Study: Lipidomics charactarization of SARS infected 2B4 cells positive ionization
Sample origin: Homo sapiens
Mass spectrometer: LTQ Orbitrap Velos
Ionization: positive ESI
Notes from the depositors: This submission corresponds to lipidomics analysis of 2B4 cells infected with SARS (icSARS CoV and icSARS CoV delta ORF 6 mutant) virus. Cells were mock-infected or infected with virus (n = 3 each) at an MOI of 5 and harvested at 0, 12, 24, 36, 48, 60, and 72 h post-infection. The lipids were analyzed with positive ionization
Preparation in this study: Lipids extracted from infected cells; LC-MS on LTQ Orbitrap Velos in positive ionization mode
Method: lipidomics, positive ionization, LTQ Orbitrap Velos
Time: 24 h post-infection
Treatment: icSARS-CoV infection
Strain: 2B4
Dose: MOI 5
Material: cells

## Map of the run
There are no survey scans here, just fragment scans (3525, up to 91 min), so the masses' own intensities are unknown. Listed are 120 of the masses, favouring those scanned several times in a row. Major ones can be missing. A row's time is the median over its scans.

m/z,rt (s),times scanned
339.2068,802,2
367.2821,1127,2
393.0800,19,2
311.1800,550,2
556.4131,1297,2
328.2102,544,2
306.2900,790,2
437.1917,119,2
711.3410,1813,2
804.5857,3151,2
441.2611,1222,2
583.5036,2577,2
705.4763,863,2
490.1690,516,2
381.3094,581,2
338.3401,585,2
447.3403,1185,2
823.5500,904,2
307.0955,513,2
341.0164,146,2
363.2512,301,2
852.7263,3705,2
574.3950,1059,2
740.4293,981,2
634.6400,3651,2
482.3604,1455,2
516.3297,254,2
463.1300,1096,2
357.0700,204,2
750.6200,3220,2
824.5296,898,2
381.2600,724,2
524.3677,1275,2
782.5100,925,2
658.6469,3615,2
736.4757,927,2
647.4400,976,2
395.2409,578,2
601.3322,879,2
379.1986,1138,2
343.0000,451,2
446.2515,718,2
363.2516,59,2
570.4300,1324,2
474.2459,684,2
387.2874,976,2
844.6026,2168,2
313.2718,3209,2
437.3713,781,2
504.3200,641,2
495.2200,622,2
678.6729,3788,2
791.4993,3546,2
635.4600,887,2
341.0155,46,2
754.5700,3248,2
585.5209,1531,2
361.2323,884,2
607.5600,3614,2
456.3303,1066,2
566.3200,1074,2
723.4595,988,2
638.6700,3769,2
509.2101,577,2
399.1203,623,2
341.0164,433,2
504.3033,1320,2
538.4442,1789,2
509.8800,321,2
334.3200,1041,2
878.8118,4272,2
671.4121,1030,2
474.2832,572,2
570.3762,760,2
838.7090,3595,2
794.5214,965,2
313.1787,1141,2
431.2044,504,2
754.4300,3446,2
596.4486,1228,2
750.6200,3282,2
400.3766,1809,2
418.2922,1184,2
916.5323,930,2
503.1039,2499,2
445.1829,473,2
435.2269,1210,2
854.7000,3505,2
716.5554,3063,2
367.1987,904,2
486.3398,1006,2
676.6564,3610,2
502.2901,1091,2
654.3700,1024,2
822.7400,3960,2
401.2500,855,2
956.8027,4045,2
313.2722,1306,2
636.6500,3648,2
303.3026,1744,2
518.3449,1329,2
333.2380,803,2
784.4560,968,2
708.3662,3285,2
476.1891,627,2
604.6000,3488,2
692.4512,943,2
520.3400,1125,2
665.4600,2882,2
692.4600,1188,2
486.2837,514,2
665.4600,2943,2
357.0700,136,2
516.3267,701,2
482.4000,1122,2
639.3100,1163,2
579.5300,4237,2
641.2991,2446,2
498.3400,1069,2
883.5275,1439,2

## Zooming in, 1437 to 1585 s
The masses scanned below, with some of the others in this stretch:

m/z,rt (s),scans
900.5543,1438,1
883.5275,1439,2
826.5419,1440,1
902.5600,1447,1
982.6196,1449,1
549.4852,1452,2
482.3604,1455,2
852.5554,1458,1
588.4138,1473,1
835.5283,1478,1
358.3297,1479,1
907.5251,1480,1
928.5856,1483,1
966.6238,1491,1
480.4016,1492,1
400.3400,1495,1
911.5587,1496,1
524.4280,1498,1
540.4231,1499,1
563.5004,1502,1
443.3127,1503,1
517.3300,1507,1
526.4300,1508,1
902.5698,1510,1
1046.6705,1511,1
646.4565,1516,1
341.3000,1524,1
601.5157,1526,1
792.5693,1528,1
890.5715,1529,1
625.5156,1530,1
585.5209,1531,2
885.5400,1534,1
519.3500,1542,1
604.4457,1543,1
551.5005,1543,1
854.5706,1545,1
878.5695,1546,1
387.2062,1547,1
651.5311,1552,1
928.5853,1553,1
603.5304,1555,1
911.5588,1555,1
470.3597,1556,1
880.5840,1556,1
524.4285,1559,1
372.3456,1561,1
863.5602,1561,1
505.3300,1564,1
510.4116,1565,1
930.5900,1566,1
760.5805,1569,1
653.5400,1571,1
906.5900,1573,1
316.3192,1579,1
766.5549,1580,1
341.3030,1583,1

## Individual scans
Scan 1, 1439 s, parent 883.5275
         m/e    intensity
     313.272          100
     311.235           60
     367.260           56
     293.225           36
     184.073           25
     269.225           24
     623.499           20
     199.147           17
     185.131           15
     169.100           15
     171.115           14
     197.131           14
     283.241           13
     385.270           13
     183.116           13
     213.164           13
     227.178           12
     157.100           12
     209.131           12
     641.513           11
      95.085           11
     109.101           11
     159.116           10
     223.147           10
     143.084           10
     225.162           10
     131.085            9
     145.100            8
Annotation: Lipid PI 38:6 (C47H79O13P, [M+H]+); chains and positions are not fixed. Confidence 0.93.
Annotated peaks:
- 641.513 C41H69O5+
- 385.270 C18H42O6P+
- 367.260 C18H40O5P+
- 313.272 C19H37O3+
- 311.235 C22H31O+
- 293.225 C22H29+
- 283.241 C21H31+
- 269.225 C20H29+
- 227.178 C17H23+
- 225.162 C17H21+
- 223.147 C17H19+
- 213.164 C16H21+
- 209.131 C16H17+
- 199.147 C15H19+
- 197.131 C15H17+
- 185.131 C14H17+
- 183.116 C14H15+
- 171.115 C13H15+
- 169.100 C13H13+
- 159.116 C12H15+
- 157.100 C12H13+
- 145.100 C11H13+
- 143.084 C11H11+
- 131.085 C10H11+
- 109.101 C8H13+
- 95.085 C7H11+

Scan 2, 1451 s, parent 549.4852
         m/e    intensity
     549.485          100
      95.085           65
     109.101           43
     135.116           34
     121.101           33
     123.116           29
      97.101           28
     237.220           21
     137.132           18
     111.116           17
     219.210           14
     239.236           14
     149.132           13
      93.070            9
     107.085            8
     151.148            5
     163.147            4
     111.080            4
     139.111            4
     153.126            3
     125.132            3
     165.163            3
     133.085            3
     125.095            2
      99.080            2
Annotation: The ion is C35H65O4+. Confidence 0.99. Class: Glycerolipids.
Annotated peaks:
- 549.485 precursor
- 239.236 C16H31O+
- 237.220 C16H29O+
- 219.210 C16H27+
- 163.147 C12H19+
- 153.126 C10H17O+
- 151.148 C11H19+
- 149.132 C11H17+
- 139.111 C9H15O+
- 137.132 C10H17+
- 135.116 C10H15+
- 125.132 C9H17+
- 123.116 C9H15+
- 121.101 C9H13+
- 111.116 C8H15+
- 111.080 C7H11O+
- 109.101 C8H13+
- 107.085 C8H11+
- 97.101 C7H13+
- 95.085 C7H11+
- 93.070 C7H9+

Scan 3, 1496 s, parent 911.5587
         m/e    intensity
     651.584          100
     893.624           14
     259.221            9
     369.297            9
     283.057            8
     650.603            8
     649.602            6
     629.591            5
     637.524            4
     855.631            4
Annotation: Probably PI 40:6, C49H83O13P, as [M+H]+. This scan alone may not settle the call. Confidence 0.71.
Annotated peaks:
- 651.584 C48H75+
- 637.524 C35H73O9+
- 369.297 C22H41O4+
- 283.057 C9H16O8P+

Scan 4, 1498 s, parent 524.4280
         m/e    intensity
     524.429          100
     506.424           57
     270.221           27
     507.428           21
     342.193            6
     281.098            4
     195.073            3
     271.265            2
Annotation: Tentative composition C31H58NO5+. This scan alone may not settle the call.

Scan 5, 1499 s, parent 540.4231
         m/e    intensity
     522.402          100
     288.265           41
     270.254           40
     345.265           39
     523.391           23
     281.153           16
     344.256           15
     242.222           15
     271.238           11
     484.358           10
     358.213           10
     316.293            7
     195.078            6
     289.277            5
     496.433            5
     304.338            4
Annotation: Tentative composition C31H58NO6+. This scan alone may not settle the call.

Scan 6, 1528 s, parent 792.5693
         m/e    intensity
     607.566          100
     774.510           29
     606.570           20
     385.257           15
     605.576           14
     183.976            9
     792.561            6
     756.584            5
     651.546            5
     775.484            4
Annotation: Fragments are those of a phosphatidylserine. Mass fits PS 36:0, C42H82NO10P, as [M+H]+.
Annotated peaks:
- 651.546 C40H76O4P+
- 385.257 C21H37O6+

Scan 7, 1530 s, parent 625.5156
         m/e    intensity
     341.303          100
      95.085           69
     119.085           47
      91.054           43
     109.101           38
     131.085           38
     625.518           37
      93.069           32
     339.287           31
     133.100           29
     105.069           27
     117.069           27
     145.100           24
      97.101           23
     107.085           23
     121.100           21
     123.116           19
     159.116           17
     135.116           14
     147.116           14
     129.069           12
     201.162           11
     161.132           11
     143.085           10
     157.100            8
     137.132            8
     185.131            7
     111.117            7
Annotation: Ion C41H69O4+, likely [M+H-H2O]+ of C41H70O5; structure open. Confidence 0.94. Class: Glycerolipids.
Annotated peaks:
- 625.518 precursor
- 341.303 C21H41O3+
- 339.287 C21H39O3+
- 201.162 C15H21+
- 185.131 C14H17+
- 161.132 C12H17+
- 159.116 C12H15+
- 157.100 C12H13+
- 147.116 C11H15+
- 145.100 C11H13+
- 143.085 C11H11+
- 137.132 C10H17+
- 135.116 C10H15+
- 133.100 C10H13+
- 131.085 C10H11+
- 129.069 C10H9+
- 123.116 C9H15+
- 121.100 C9H13+
- 119.085 C9H11+
- 117.069 C9H9+
- 111.117 C8H15+
- 109.101 C8H13+
- 107.085 C8H11+
- 105.069 C8H9+
- 97.101 C7H13+
- 95.085 C7H11+
- 93.069 C7H9+
- 91.054 C7H7+

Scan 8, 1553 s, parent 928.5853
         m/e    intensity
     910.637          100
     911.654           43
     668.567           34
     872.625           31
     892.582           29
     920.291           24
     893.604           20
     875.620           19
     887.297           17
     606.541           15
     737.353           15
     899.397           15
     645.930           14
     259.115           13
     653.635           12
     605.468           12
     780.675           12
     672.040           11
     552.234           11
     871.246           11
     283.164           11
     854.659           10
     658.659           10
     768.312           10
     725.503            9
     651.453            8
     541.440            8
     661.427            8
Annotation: Tentative composition C49H87NO13P+. Much of the strong signal is not assigned to this ion.

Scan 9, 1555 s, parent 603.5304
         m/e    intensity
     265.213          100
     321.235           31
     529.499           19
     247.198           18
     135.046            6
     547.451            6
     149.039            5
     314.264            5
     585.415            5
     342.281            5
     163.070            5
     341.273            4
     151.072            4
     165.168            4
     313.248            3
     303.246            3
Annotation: The ion is C39H71O4+. This scan alone may not settle the call. Much of the strong signal is not assigned to this ion.

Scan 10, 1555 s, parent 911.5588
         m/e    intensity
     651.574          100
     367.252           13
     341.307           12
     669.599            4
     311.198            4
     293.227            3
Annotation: Tentative composition C49H84O13P+. This scan alone may not settle the call.

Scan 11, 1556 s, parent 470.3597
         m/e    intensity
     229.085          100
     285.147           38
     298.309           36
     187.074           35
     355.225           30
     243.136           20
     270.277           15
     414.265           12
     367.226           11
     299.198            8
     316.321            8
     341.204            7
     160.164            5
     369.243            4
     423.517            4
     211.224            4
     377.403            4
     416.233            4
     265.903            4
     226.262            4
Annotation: The ion is C30H48NO3+. This scan alone may not settle the call. Confidence 0.91.
Annotated peaks:
- 355.225 C23H31O3+
- 316.321 C19H42NO2+
- 299.198 C20H27O2+
- 298.309 C19H40NO+
- 285.147 C18H21O3+
- 270.277 C17H36NO+
- 243.136 C16H19O2+
- 229.085 C14H13O3+
- 187.074 C12H11O2+

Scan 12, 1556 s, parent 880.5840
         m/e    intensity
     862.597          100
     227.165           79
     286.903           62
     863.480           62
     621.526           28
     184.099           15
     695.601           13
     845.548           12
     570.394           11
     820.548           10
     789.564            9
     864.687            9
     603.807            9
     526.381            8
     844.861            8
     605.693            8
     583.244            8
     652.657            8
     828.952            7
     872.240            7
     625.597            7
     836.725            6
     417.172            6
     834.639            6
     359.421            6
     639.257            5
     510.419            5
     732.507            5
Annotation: Tentative composition C45H87NO13P+. This scan alone may not settle the call.

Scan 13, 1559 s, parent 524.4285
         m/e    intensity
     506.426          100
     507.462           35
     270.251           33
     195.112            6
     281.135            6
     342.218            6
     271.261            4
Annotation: The ion is C31H58NO5+. This scan alone may not settle the call. Much of the strong signal is not assigned to this ion.

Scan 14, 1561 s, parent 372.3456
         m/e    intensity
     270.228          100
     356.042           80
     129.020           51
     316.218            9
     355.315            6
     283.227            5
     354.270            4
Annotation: Tentative composition C22H46NO3+. This scan alone may not settle the call. Much of the strong signal is not assigned to this ion.

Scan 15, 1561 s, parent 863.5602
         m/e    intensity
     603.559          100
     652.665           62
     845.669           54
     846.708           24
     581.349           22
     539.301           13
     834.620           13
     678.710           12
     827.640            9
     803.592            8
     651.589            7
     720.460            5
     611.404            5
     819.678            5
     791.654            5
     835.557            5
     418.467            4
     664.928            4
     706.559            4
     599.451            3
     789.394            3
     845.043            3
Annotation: Tentative composition C45H84O13P+. This scan alone may not settle the call. Much of the strong signal is not assigned to this ion.

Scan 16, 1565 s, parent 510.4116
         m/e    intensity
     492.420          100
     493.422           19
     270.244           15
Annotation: Tentative composition C30H56NO5+. This scan alone may not settle the call. Much of the strong signal is not assigned to this ion.

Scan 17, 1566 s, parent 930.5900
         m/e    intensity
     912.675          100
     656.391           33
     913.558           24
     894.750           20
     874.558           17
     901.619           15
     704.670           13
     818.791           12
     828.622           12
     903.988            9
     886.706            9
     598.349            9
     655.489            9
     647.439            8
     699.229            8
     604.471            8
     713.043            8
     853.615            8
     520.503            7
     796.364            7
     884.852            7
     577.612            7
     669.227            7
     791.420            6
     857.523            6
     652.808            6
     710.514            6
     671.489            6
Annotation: Tentative composition C49H87NO13P+. What was isolated is the M+2 isotope of that ion.

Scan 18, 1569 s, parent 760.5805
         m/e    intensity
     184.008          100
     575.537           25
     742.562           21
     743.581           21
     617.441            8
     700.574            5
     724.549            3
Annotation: Tentative composition C42H83NO8P+.

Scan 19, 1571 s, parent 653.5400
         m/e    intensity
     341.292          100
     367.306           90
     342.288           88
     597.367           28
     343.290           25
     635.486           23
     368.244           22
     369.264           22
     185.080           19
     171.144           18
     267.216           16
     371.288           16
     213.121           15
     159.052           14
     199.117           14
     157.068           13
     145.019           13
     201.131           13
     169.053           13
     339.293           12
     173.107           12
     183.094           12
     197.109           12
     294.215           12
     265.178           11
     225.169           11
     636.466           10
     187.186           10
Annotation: Fragments with one fitting formula: 173.107 C11H13N2+. No formula scored well. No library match.

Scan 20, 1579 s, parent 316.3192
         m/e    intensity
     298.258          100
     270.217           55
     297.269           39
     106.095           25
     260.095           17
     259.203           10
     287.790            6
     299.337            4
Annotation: Tentative composition C19H42NO2+. This scan alone may not settle the call.

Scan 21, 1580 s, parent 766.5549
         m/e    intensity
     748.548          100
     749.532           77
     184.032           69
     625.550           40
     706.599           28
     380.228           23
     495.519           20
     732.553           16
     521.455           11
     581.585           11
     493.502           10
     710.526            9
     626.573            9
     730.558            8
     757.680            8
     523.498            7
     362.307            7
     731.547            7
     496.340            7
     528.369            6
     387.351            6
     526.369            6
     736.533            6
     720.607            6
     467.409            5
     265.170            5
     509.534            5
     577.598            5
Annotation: Tentative composition C40H81NO10P+. This scan alone may not settle the call.

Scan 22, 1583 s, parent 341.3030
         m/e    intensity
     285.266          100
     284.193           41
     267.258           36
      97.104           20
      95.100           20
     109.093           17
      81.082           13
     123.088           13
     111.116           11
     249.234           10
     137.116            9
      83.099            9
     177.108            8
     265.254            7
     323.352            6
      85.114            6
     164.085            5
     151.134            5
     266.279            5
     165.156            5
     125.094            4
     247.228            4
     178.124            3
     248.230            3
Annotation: Tentative composition C21H41O3+. This scan alone may not settle the call. Much of the strong signal is not assigned to this ion.

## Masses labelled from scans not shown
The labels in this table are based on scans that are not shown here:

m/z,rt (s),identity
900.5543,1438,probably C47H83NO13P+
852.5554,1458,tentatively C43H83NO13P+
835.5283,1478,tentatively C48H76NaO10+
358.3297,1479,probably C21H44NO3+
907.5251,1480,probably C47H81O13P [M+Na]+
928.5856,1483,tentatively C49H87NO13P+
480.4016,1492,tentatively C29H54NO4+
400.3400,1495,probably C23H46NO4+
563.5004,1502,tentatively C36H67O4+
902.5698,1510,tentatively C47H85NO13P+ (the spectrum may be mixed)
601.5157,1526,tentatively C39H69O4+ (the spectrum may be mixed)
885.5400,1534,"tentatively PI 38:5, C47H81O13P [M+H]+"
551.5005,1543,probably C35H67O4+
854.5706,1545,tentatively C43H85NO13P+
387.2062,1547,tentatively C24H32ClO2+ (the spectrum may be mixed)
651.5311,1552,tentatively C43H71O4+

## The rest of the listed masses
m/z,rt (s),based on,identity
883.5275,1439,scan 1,"PI 38:6, C47H79O13P [M+H]+"
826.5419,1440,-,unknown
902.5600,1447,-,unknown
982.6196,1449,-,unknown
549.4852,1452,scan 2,C35H65O4+
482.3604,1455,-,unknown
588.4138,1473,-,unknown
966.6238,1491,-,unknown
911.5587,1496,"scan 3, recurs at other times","likely PI 40:6, C49H83O13P [M+H]+ (perhaps background, or a peak's tail)"
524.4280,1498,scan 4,tentatively C31H58NO5+
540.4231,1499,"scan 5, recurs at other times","tentatively C31H58NO6+ (perhaps background, or a peak's tail)"
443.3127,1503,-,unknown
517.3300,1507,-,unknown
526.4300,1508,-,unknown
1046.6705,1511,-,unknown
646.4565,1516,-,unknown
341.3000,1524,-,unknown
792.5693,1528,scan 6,"PS 36:0, C42H82NO10P [M+H]+"
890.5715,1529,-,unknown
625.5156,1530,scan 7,probably C41H70O5 [M+H-H2O]+
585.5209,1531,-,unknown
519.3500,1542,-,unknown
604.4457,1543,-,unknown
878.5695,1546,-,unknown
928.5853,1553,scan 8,tentatively C49H87NO13P+ (the spectrum may be mixed)
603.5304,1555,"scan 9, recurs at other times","probably C39H71O4+ (the spectrum may be mixed) (perhaps background, or a peak's tail)"
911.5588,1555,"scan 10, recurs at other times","tentatively C49H84O13P+ (perhaps background, or a peak's tail)"
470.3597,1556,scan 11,probably C30H48NO3+
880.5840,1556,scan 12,tentatively C45H87NO13P+
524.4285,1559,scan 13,probably C31H58NO5+ (the spectrum may be mixed)
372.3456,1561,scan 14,tentatively C22H46NO3+ (the spectrum may be mixed)
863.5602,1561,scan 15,tentatively C45H84O13P+ (the spectrum may be mixed)
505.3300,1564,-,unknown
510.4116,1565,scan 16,tentatively C30H56NO5+ (the spectrum may be mixed)
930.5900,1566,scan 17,perhaps an isotope peak of C49H87NO13P+
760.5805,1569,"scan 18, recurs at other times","tentatively C42H83NO8P+ (perhaps background, or a peak's tail)"
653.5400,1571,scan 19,unknown
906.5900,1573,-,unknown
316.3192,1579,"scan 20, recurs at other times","tentatively C19H42NO2+ (perhaps background, or a peak's tail)"
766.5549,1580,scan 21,tentatively C40H81NO10P+
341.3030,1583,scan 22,tentatively C21H41O3+ (the spectrum may be mixed)